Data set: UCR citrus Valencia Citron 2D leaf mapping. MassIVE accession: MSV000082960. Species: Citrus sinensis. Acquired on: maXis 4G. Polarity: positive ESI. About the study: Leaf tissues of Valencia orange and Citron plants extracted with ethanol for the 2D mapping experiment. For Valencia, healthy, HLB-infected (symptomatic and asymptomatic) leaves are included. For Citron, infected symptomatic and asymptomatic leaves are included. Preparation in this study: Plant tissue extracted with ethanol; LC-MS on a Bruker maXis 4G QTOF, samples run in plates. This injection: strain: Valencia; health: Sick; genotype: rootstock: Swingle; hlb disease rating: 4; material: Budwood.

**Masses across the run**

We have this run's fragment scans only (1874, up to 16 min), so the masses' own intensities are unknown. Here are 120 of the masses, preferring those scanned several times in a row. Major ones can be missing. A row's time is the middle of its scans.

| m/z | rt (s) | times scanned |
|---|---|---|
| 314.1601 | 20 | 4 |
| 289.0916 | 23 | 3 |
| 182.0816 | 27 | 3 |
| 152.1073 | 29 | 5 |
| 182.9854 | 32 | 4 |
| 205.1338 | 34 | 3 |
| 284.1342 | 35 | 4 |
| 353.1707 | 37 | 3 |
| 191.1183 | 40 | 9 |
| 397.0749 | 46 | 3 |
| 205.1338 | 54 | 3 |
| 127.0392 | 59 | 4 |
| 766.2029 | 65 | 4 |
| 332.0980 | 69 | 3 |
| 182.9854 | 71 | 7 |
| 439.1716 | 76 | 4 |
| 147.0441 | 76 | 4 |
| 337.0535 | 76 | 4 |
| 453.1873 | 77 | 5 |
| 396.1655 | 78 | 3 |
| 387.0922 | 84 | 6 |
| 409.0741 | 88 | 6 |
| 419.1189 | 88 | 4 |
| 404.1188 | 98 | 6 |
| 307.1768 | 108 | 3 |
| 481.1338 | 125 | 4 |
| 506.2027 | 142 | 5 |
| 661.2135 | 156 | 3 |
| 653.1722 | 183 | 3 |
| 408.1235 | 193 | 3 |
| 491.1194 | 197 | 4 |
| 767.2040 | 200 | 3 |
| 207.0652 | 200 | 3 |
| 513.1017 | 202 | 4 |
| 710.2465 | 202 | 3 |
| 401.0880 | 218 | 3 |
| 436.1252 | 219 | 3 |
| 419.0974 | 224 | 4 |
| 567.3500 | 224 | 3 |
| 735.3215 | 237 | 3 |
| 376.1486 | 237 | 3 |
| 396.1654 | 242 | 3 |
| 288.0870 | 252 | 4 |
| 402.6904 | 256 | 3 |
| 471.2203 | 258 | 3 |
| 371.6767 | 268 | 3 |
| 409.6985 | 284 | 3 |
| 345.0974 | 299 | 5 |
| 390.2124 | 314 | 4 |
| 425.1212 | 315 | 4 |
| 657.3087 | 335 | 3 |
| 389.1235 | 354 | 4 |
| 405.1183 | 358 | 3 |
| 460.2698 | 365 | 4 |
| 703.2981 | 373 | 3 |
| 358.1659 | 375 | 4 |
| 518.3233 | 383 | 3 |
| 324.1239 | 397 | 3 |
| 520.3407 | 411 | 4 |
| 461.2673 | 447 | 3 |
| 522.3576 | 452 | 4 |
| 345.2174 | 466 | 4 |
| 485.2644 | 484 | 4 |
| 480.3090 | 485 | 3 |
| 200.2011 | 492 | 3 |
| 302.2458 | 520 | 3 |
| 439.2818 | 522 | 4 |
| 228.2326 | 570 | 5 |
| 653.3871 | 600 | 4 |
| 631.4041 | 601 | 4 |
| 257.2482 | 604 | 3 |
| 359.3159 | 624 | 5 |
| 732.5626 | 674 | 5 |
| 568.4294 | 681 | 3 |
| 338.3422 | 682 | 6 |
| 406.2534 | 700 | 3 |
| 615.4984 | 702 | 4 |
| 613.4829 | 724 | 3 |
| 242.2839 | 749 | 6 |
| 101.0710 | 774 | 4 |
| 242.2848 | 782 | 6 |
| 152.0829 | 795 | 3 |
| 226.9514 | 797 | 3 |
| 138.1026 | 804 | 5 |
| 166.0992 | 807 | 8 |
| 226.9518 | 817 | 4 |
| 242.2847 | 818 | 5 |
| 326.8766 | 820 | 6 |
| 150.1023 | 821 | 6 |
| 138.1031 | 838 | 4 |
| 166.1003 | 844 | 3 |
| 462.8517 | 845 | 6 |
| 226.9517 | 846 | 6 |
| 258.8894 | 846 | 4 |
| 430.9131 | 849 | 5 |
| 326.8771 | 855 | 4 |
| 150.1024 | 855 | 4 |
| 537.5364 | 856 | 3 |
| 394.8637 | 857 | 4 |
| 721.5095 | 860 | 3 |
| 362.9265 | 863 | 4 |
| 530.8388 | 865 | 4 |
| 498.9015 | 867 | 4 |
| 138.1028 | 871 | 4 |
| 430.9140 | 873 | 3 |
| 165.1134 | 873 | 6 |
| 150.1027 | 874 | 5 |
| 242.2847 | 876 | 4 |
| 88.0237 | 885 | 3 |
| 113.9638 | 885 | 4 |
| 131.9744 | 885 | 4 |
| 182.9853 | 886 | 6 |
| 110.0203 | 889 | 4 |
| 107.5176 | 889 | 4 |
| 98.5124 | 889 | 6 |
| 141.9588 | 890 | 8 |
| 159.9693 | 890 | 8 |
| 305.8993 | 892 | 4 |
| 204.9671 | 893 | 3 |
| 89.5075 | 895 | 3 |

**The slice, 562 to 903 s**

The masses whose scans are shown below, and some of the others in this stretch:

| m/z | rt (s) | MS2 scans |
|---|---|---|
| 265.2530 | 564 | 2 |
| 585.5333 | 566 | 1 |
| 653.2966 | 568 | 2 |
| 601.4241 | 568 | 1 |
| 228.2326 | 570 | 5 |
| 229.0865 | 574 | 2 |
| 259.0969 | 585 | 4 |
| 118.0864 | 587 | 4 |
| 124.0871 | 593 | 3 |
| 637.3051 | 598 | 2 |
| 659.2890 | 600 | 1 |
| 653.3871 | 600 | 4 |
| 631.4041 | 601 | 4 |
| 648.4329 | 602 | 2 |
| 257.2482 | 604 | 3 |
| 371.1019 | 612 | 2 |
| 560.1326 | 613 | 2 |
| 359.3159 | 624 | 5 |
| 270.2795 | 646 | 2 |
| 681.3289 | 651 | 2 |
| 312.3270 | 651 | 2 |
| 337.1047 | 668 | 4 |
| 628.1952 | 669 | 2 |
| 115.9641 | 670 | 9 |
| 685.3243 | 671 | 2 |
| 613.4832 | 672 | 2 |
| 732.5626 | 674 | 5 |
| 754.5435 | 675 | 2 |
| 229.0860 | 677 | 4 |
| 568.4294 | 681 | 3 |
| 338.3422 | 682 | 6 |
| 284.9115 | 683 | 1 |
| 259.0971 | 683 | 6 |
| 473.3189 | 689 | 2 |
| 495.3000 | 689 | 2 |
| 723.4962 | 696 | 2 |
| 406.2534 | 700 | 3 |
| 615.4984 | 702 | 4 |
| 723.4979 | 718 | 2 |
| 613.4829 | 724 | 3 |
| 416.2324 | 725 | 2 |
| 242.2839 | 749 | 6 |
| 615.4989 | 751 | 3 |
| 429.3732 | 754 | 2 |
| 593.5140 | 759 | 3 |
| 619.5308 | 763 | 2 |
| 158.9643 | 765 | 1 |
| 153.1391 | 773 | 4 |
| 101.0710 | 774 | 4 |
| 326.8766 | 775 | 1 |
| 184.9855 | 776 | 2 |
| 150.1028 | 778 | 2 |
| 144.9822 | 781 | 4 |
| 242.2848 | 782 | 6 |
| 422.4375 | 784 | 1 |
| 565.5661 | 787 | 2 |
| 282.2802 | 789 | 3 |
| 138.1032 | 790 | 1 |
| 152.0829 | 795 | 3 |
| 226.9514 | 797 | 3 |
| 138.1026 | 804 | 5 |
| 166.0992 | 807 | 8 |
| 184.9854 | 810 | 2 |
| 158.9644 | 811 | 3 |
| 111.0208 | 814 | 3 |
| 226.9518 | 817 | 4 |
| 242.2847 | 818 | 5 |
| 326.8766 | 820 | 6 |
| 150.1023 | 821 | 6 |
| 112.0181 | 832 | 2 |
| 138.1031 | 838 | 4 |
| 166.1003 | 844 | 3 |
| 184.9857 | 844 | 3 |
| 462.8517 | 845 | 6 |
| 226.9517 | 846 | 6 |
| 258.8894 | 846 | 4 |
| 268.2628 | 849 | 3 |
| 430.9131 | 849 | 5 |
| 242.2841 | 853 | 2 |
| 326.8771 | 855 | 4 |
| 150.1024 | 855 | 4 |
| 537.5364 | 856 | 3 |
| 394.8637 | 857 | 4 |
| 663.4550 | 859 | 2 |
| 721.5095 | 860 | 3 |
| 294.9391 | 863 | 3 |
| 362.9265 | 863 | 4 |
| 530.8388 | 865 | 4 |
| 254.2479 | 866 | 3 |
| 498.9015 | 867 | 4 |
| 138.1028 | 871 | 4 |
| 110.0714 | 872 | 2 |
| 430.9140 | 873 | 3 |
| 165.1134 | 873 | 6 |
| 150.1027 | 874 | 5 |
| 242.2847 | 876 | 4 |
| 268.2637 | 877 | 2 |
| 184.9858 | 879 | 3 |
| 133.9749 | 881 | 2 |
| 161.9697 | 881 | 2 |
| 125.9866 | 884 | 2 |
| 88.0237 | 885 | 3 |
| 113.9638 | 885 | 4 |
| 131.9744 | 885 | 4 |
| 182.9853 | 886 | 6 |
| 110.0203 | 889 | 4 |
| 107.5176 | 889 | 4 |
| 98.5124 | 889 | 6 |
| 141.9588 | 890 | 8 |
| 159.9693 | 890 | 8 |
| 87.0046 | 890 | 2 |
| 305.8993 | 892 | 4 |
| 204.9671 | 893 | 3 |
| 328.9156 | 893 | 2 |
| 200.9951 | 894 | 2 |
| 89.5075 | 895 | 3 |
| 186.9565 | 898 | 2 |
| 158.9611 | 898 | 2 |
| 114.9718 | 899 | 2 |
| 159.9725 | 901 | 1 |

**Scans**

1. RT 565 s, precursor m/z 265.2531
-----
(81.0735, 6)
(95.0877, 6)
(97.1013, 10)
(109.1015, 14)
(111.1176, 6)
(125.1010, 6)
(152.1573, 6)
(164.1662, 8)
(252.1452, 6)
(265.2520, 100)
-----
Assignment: Ion formula C18H33O+; adduct and structure open.

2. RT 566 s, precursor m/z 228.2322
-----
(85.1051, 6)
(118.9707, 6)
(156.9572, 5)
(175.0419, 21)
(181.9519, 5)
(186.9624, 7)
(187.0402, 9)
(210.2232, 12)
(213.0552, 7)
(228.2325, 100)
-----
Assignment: Best ion formula, uncertain: C14H30NO+.

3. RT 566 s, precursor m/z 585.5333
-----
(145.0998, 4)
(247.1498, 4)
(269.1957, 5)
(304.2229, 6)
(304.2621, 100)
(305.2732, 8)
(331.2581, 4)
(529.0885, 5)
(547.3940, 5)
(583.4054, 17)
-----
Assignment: Ion formula C36H70N2NaO2+; adduct and structure open. This ion alone may not settle the call. (p = 0.98).
Peaks:
  304.2621 C18H35NNaO+

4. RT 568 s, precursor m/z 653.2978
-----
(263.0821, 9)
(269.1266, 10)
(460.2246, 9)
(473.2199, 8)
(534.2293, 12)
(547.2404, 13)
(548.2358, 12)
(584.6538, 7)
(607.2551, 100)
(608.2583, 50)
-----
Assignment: Best ion formula, uncertain: C37H41N4O7+. (p = 0.75). Likely class: Tetrapyrroles and derivatives.
Peaks:
  263.0821 C16H11N2O2+
  460.2246 C27H30N3O4+ loss of C10H11NO3
  473.2199 C27H29N4O4+ loss of C10H12O3
  534.2293 C34H32NO5+ loss of C3H9N3O2
  607.2551 C35H35N4O6+ loss of C2H6O

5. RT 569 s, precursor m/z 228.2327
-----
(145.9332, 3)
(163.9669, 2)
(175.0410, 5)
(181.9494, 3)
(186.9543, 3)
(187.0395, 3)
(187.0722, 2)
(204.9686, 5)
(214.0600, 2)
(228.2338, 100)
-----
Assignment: Best ion formula, uncertain: C14H30NO+. A better scan would help confirm this.

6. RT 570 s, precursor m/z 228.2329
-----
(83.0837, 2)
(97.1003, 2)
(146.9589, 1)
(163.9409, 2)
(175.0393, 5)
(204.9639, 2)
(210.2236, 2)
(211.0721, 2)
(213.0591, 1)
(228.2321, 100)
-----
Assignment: Best ion formula, uncertain: C14H30NO+. A better scan would help confirm this.

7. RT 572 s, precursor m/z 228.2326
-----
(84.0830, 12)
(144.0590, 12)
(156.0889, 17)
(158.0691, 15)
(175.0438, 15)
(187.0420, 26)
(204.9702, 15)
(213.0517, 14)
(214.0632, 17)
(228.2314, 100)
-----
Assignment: Best ion formula, uncertain: C14H30NO+. A better scan would help confirm this. Some main peaks are unassigned, so the spectrum may be mixed.

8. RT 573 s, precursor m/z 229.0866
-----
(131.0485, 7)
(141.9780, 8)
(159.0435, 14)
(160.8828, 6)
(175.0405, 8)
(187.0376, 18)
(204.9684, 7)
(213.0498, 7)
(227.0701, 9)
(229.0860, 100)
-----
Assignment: Best ion formula, uncertain: C14H13O3+.

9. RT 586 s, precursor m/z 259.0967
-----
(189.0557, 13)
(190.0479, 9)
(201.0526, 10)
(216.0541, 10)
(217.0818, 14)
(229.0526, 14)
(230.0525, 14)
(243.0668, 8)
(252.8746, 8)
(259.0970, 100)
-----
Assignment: Best ion formula, uncertain: C15H15O4+.

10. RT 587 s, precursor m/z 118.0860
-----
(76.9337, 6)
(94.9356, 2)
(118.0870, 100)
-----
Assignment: Ion formula C5H12NO2+; adduct and structure open. A better scan would help confirm this.

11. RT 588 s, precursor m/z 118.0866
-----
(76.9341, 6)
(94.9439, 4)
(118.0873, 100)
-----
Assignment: Best ion formula, uncertain: C5H12NO2+.

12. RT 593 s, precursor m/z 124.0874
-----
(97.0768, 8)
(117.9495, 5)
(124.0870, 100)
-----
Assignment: Likely formula C6H9N3 ([M+H]+, ion C6H10N3+). A better scan would help confirm this. (p = 0.84).
Structure candidates for C6H9N3 [M+H]+, most likely first:
  0.06 3,3'-Iminobispropanenitrile, N#CCCNCCC#N
  0.04 2,7-dimethyl-1,2,4-triazepine, CC1=NN(C)C=NC=C1
  0.03 2,5-dimethylpyrimidin-4-amine, Cc1ncc(C)c(N)n1
  0.03 CC1=NC(=N)C(C)C=N1 (in silico)
  0.84 other
Peaks:
  97.0768 C5H9N2+ loss of HCN
  124.0870 C6H10N3+ precursor

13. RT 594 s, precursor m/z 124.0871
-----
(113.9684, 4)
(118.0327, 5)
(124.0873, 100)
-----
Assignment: Ion formula C6H10N3+; adduct and structure open. A better scan would help confirm this.

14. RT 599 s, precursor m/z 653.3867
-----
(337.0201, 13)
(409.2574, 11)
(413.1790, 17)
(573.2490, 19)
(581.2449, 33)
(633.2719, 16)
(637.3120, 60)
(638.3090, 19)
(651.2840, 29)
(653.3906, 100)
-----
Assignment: Best ion formula, uncertain: C33H58NaO11+. A better scan would help confirm this. Some main peaks are unassigned, so the spectrum may be mixed.

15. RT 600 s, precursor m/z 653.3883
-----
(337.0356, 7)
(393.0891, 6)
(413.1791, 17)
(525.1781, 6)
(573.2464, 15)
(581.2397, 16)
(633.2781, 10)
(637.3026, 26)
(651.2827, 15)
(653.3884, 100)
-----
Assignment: Best ion formula, uncertain: C33H58NaO11+. A better scan would help confirm this.

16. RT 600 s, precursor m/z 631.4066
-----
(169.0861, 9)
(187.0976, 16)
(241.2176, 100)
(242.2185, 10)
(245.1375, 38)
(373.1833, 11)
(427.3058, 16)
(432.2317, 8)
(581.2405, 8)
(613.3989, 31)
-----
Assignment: Likely formula C33H58O11 ([M+H]+, ion C33H59O11+). This ion alone may not settle the call. (p = 0.72).
Peaks:
  169.0861 C9H13O3+
  187.0976 C9H15O4+
  241.2176 C15H29O2+
  245.1375 C12H21O5+
  427.3058 C24H43O6+

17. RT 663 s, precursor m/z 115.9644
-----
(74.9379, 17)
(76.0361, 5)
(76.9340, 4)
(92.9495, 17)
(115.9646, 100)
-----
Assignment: Likely inorganic or metal-containing ion. (p = 0.65)

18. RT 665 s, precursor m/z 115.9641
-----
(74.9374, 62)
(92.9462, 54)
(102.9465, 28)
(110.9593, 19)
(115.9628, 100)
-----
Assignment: Likely inorganic or metal-containing ion. (p = 0.80)

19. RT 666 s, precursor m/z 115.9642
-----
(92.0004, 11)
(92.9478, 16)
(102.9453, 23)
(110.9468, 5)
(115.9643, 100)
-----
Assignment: Likely inorganic or metal-containing ion. (p = 0.65)

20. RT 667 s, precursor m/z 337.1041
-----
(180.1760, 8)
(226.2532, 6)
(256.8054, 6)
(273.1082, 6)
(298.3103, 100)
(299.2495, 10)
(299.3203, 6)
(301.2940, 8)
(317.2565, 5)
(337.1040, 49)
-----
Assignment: Best ion formula, uncertain: C18H18NaO5+. A better scan would help confirm this. Some main peaks are unassigned, so the spectrum may be mixed.

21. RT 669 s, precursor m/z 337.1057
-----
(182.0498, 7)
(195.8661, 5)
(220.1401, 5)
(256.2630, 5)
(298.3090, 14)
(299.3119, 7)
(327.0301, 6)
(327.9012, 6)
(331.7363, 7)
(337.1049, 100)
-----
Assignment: Best ion formula, uncertain: C18H18NaO5+. A better scan would help confirm this.

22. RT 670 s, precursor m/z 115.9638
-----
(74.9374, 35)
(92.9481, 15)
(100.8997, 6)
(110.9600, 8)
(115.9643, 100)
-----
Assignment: Likely inorganic or metal-containing ion. (p = 0.65)

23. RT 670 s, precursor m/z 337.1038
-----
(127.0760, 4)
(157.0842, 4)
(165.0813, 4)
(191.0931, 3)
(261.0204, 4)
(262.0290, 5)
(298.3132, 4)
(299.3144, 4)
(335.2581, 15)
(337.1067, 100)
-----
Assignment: Best ion formula, uncertain: C18H18NaO5+. A better scan would help confirm this.

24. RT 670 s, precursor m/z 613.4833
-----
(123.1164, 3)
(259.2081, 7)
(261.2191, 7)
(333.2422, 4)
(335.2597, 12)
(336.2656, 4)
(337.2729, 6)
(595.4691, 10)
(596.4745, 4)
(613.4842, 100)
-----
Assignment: Ion formula C39H65O5+; adduct and structure open. A better scan would help confirm this.

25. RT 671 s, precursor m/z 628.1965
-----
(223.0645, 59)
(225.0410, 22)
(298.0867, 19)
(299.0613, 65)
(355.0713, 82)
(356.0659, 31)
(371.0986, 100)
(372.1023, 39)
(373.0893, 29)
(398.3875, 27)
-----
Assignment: Likely siloxane background ion. A better scan would help confirm this. (p = 0.93)

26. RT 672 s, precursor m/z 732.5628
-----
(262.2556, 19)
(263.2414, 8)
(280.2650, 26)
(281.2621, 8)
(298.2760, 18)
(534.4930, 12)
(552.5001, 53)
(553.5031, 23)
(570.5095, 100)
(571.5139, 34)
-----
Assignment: Likely the lipid HexCer 34:1;O4 (C40H77NO10, [M+H]+). A better scan would help confirm this. (p = 0.78).
Peaks:
  280.2650 C18H34NO+
  552.5001 C34H66NO4+ loss of C6H12O6
  570.5095 C34H68NO5+ loss of C6H10O5

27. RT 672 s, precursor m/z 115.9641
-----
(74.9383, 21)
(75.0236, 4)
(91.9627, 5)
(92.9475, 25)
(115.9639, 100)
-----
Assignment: Likely inorganic or metal-containing ion. (p = 0.65)

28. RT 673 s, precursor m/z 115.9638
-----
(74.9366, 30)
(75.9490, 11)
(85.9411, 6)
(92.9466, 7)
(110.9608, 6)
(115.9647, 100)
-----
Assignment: Likely inorganic or metal-containing ion. (p = 0.65)

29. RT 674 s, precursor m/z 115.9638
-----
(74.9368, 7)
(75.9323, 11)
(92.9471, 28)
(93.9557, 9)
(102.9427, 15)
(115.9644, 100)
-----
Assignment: Likely inorganic or metal-containing ion. (p = 0.65)

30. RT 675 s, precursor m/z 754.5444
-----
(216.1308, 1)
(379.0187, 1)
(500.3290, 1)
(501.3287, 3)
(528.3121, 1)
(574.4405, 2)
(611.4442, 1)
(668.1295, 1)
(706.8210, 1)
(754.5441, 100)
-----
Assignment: Elutes with scan 26, and together they fit one molecule, C40H77NO10, as [M+H]+ there and [M+Na]+ here. That would make the ion C40H77NNaO10+.

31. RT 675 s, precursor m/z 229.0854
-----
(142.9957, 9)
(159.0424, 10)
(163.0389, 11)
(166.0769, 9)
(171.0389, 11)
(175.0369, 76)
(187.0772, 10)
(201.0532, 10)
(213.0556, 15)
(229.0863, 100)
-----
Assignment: Best ion formula, uncertain: C14H13O3+.

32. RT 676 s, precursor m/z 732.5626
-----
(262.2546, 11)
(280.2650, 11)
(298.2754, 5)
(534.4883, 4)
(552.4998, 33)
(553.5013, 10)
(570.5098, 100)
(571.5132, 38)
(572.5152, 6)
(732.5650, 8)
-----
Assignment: Likely formula C40H77NO10 ([M+H]+, ion C40H78NO10+). (p = 0.96). Likely class: Sphingolipids.
Peaks:
  280.2650 C18H34NO+
  298.2754 C18H36NO2+
  534.4883 C34H64NO3+ loss of C6H14O7
  552.4998 C34H66NO4+ loss of C6H12O6
  570.5098 C34H68NO5+ loss of C6H10O5
  732.5650 C40H78NO10+ precursor

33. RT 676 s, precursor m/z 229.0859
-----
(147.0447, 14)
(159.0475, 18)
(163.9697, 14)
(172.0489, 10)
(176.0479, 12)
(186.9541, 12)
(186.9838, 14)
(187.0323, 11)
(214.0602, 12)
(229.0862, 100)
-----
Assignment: Best ion formula, uncertain: C14H13O3+.

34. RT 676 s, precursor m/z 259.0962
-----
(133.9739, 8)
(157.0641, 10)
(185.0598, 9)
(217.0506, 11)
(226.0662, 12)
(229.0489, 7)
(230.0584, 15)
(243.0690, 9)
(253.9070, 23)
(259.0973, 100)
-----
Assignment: Likely formula C15H14O4 ([M+H]+, ion C15H15O4+).

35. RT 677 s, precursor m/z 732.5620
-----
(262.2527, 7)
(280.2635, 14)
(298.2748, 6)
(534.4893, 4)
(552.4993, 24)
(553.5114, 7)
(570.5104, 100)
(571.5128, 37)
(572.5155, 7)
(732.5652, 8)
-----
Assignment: Likely formula C40H77NO10 ([M+H]+, ion C40H78NO10+). (p = 0.96). Likely class: Sphingolipids.
Peaks:
  262.2527 C18H32N+
  280.2635 C18H34NO+
  298.2748 C18H36NO2+
  534.4893 C34H64NO3+ loss of C6H14O7
  552.4993 C34H66NO4+ loss of C6H12O6
  570.5104 C34H68NO5+ loss of C6H10O5
  732.5652 C40H78NO10+ precursor

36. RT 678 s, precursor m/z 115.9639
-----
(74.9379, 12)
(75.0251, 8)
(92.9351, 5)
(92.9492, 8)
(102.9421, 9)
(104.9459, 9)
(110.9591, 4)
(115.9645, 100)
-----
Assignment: Likely inorganic or metal-containing ion. (p = 0.80)

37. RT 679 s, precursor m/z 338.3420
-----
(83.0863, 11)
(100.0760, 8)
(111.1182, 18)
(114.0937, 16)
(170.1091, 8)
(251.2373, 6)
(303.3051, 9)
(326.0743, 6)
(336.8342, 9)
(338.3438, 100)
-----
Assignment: Best ion formula, uncertain: C22H44NO+.

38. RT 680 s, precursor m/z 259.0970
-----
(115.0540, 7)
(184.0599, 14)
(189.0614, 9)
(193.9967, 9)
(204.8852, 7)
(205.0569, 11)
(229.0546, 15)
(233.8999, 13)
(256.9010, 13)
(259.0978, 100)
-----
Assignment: Ion formula C15H15O4+; adduct and structure open. A better scan would help confirm this.

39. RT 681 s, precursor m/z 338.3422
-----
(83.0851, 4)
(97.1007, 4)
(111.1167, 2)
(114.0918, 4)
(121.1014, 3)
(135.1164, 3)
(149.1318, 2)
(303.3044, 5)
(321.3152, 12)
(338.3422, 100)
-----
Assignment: Tentatively the lipid FA 22:1 amide (C22H43NO, [M+H]+). (p = 0.50).
Peaks:
  83.0851 C6H11+
  97.1007 C7H13+
  111.1167 C8H15+
  114.0918 C6H12NO+
  121.1014 C9H13+
  135.1164 C10H15+
  149.1318 C11H17+
  303.3044 C22H39+ loss of H2O + NH3
  321.3152 C22H41O+ loss of NH3
  338.3422 C22H44NO+ precursor

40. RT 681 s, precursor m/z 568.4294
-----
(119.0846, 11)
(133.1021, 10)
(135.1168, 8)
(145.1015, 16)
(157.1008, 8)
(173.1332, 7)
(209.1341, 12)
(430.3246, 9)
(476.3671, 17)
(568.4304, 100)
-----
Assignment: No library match. Formula: undetermined. Fragments with one fitting formula: 173.1332 C13H17+, 157.1008 C12H13+, 145.1015 C11H13+, 135.1168 C10H15+, 133.1021 C10H13+.

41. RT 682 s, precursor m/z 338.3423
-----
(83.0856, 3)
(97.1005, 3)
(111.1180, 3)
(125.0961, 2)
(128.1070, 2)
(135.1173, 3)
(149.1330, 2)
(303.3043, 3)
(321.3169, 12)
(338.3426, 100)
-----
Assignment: Tentatively the lipid FA 22:1 amide (C22H43NO, [M+H]+). (p = 0.50).
Peaks:
  83.0856 C6H11+
  97.1005 C7H13+
  125.0961 C8H13O+
  128.1070 C7H14NO+
  135.1173 C10H15+
  149.1330 C11H17+
  303.3043 C22H39+ loss of H2O + NH3
  321.3169 C22H41O+ loss of NH3
  338.3426 C22H44NO+ precursor

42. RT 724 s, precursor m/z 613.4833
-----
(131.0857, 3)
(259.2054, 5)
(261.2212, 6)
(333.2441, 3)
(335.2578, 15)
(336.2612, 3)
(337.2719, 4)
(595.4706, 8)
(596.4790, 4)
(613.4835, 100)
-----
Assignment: Likely formula C39H64O5 ([M+H]+, ion C39H65O5+). (p = 0.94). Likely class: Glycerolipids.
Peaks:
  131.0857 C10H11+
  259.2054 C18H27O+
  261.2212 C18H29O+
  333.2441 C21H33O3+
  335.2578 C21H35O3+
  595.4706 C39H63O4+ loss of H2O
  596.4790 C39H64O4+•
  613.4835 C39H65O5+ precursor

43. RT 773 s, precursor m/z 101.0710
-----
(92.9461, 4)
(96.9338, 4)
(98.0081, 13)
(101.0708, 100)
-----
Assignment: Best ion formula, uncertain: C4H9N2O+.

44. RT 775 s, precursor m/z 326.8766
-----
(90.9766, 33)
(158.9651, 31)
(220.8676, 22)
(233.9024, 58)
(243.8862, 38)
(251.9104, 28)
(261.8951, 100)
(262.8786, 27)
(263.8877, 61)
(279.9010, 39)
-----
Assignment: Likely inorganic or metal-containing ion. (p = 0.65)

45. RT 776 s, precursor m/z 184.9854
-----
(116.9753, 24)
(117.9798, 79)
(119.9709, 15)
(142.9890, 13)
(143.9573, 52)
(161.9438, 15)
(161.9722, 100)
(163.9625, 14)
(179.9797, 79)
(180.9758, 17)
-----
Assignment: Likely inorganic or metal-containing ion. (p = 0.80)

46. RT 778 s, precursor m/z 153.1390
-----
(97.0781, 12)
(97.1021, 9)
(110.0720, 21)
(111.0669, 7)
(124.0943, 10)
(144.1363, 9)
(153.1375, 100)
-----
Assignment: Best ion formula, uncertain: C9H17N2+.

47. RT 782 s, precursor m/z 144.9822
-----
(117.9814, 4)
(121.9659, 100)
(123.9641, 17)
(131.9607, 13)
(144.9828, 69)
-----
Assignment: Likely inorganic or metal-containing ion. (p = 0.80)

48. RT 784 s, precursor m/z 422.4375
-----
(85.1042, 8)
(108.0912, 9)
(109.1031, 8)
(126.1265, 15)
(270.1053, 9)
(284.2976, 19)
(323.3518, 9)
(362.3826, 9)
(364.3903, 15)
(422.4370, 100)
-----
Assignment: Best ion formula, uncertain: C28H56NO+. A better scan would help confirm this.

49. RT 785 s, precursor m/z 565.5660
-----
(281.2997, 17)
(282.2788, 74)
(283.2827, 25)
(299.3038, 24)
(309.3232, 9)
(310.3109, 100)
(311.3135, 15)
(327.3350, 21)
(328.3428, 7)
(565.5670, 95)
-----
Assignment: Likely N-[2-(hexadecanoylamino)ethyl]octadecanamide, CCCCCCCCCCCCCCCCCC(=O)NCCNC(=O)CCCCCCCCCCCCCCC or a close isomer (C36H72N2O2, [M+H]+). (p = 0.74). Likely class: Fatty Acyls. A better scan would help confirm this.
Peaks:
  282.2788 C18H36NO+
  310.3109 C20H40NO+
  565.5670 C36H73N2O2+ precursor

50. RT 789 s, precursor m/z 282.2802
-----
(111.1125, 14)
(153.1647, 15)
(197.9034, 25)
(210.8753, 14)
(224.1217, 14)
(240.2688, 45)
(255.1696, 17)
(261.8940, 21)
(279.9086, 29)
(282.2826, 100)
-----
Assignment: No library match. Formula: undetermined. Mass differences fit C2H2O to 240.2688. Fragments with one fitting formula: 153.1647 C11H21+.

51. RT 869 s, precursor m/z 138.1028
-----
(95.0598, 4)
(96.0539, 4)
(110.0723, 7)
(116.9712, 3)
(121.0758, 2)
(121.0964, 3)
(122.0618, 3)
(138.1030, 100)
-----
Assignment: Likely formula C7H11N3 ([M+H]+, ion C7H12N3+). (p = 0.94).
Structure candidates for C7H11N3 [M+H]+, most likely first:
  0.11 1,4,5,6,7,8-hexahydroimidazo[4,5-b]azepine, c1nc2c([nH]1)CCCCN2
  0.04 1-ethyl-5-prop-1-en-2-yl-1,2,4-triazole, C=C(C)c1ncnn1CC
  0.04 3-cyclopropyl-5-methyl-1H-pyrazol-4-amine, Cc1[nH]nc(C2CC2)c1N
  0.81 other
Peaks:
  95.0598 C5H7N2+ loss of C2H5N
  110.0723 C5H8N3+ loss of C2H4
  121.0758 C7H9N2+ loss of NH3
  138.1030 C7H12N3+ precursor

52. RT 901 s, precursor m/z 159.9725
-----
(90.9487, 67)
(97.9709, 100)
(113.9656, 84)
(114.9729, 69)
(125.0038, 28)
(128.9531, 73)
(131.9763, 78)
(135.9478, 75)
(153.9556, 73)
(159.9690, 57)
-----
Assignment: Likely inorganic or metal-containing ion. (p = 0.80)

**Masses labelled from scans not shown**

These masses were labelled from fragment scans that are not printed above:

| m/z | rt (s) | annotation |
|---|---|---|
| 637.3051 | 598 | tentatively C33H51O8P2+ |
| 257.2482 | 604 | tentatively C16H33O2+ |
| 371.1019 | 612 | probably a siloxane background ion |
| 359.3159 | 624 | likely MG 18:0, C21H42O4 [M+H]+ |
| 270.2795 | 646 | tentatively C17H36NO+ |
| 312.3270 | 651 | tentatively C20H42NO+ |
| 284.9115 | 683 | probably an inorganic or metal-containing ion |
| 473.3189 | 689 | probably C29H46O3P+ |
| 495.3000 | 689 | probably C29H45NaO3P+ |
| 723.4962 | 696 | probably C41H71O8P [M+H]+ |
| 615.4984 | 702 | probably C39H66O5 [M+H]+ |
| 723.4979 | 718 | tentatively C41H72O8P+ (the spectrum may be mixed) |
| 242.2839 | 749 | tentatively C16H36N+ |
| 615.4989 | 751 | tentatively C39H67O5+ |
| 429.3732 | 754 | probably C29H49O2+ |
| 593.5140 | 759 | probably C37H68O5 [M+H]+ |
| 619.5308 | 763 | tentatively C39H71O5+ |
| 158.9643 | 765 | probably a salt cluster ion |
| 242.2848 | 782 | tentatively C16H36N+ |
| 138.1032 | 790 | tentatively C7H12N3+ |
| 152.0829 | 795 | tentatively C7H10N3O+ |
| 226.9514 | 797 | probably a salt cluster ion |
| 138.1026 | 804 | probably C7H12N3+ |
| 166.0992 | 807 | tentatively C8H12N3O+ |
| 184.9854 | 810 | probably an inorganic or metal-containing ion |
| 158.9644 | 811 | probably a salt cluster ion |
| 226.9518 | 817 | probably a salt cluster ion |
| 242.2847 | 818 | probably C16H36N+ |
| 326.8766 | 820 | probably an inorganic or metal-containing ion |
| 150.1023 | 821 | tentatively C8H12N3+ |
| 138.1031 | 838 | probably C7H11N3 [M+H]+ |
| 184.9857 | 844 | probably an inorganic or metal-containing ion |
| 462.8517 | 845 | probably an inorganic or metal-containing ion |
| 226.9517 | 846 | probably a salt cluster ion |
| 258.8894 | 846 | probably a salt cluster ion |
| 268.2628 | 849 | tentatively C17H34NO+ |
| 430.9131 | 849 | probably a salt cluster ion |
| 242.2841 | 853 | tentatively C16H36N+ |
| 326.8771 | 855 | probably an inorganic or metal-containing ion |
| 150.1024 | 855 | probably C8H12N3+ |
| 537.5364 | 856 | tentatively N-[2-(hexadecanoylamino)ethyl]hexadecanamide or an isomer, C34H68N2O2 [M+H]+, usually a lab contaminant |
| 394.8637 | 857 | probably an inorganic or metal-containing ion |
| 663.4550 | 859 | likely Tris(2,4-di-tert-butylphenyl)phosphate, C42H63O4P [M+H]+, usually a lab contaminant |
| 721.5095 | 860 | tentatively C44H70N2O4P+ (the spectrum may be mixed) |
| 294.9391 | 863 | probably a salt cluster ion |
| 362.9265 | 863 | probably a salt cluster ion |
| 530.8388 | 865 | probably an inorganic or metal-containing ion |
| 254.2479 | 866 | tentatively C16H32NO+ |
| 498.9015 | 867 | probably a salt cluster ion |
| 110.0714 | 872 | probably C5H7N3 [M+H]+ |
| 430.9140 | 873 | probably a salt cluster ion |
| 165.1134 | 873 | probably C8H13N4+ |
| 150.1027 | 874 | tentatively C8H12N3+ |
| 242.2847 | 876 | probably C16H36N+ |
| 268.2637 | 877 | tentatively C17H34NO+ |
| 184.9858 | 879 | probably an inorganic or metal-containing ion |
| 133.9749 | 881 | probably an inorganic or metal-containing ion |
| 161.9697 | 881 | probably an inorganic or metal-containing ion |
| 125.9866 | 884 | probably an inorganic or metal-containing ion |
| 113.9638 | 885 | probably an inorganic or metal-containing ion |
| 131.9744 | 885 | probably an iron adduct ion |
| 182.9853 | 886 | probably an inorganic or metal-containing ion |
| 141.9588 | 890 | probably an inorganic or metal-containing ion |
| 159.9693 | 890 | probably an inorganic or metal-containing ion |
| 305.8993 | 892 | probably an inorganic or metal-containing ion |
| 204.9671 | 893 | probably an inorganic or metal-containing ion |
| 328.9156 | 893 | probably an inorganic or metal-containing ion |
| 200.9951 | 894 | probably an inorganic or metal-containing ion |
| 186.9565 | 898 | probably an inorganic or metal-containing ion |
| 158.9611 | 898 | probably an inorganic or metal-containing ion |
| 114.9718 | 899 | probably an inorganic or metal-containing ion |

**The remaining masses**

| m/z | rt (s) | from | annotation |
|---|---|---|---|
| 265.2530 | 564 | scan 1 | probably C18H33O+ |
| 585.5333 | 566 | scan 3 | probably C36H70N2NaO2+ |
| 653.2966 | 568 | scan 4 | tentatively C37H41N4O7+ |
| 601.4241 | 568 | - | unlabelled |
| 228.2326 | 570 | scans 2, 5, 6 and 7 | tentatively C14H30NO+ |
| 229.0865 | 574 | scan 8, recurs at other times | tentatively C14H13O3+ (perhaps background, or a peak's tail) |
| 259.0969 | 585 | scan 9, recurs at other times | tentatively C15H15O4+ (perhaps background, or a peak's tail) |
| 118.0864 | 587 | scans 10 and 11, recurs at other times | probably C5H12NO2+ (perhaps background, or a peak's tail) |
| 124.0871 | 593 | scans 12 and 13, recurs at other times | probably C6H9N3 [M+H]+ (perhaps background, or a peak's tail) |
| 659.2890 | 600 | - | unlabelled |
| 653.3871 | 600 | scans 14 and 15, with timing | probably [M+Na]+ of the molecule that gives 631.4041 (C33H58O11) |
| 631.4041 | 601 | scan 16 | probably C33H58O11 [M+H]+ |
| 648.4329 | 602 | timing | probably [M+NH4]+ of the molecule that gives 631.4041 (C33H58O11) |
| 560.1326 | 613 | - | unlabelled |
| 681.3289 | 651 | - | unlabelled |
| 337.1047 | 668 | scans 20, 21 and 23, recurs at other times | tentatively C18H18NaO5+ (the spectrum may be mixed) (perhaps background, or a peak's tail) |
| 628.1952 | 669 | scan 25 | probably a siloxane background ion |
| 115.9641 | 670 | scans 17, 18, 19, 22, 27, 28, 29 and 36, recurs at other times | probably an inorganic or metal-containing ion (perhaps background, or a peak's tail) |
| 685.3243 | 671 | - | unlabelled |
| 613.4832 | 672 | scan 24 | probably C39H65O5+ |
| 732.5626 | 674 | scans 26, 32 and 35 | likely HexCer 34:1;O4, C40H77NO10 [M+H]+ |
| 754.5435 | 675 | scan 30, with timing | probably [M+Na]+ of the molecule that gives 732.5626 (likely HexCer 34:1;O4) |
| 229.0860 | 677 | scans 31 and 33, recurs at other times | tentatively C14H13O3+ (perhaps background, or a peak's tail) |
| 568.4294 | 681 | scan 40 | unlabelled |
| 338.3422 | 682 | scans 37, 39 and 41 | tentatively FA 22:1 amide, C22H43NO [M+H]+, usually a lab contaminant |
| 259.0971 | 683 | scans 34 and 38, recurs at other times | probably C15H14O4 [M+H]+ (perhaps background, or a peak's tail) |
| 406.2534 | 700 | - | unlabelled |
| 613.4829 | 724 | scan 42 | probably C39H64O5 [M+H]+ |
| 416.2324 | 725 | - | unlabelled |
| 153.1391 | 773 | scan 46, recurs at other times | tentatively C9H17N2+ (perhaps background, or a peak's tail) |
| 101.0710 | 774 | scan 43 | tentatively C4H9N2O+ |
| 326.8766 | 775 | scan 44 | probably an inorganic or metal-containing ion |
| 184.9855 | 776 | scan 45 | probably an inorganic or metal-containing ion |
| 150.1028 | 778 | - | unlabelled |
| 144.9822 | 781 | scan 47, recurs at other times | probably an inorganic or metal-containing ion (perhaps background, or a peak's tail) |
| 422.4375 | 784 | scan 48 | tentatively C28H56NO+ |
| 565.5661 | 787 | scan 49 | likely N-[2-(hexadecanoylamino)ethyl]octadecanamide or an isomer, C36H72N2O2 [M+H]+, usually a lab contaminant |
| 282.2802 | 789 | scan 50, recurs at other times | unlabelled (perhaps background, or a peak's tail) |
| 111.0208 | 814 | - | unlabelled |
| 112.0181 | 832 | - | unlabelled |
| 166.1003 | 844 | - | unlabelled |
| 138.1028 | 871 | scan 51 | probably C7H11N3 [M+H]+ |
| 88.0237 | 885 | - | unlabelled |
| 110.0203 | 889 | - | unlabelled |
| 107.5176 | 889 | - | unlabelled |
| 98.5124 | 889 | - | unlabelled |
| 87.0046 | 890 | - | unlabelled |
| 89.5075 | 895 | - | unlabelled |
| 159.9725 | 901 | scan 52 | probably an inorganic or metal-containing ion |

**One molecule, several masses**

- At 601 s, 3 masses probably come from one molecule, C33H58O11: 631.4041 [M+H]+, 653.3871 [M+Na]+ and 648.4329 [M+NH4]+.
- At 674 s, 2 masses probably come from one molecule, likely HexCer 34:1;O4 (C40H77NO10): 732.5626 [M+H]+ and 754.5435 [M+Na]+.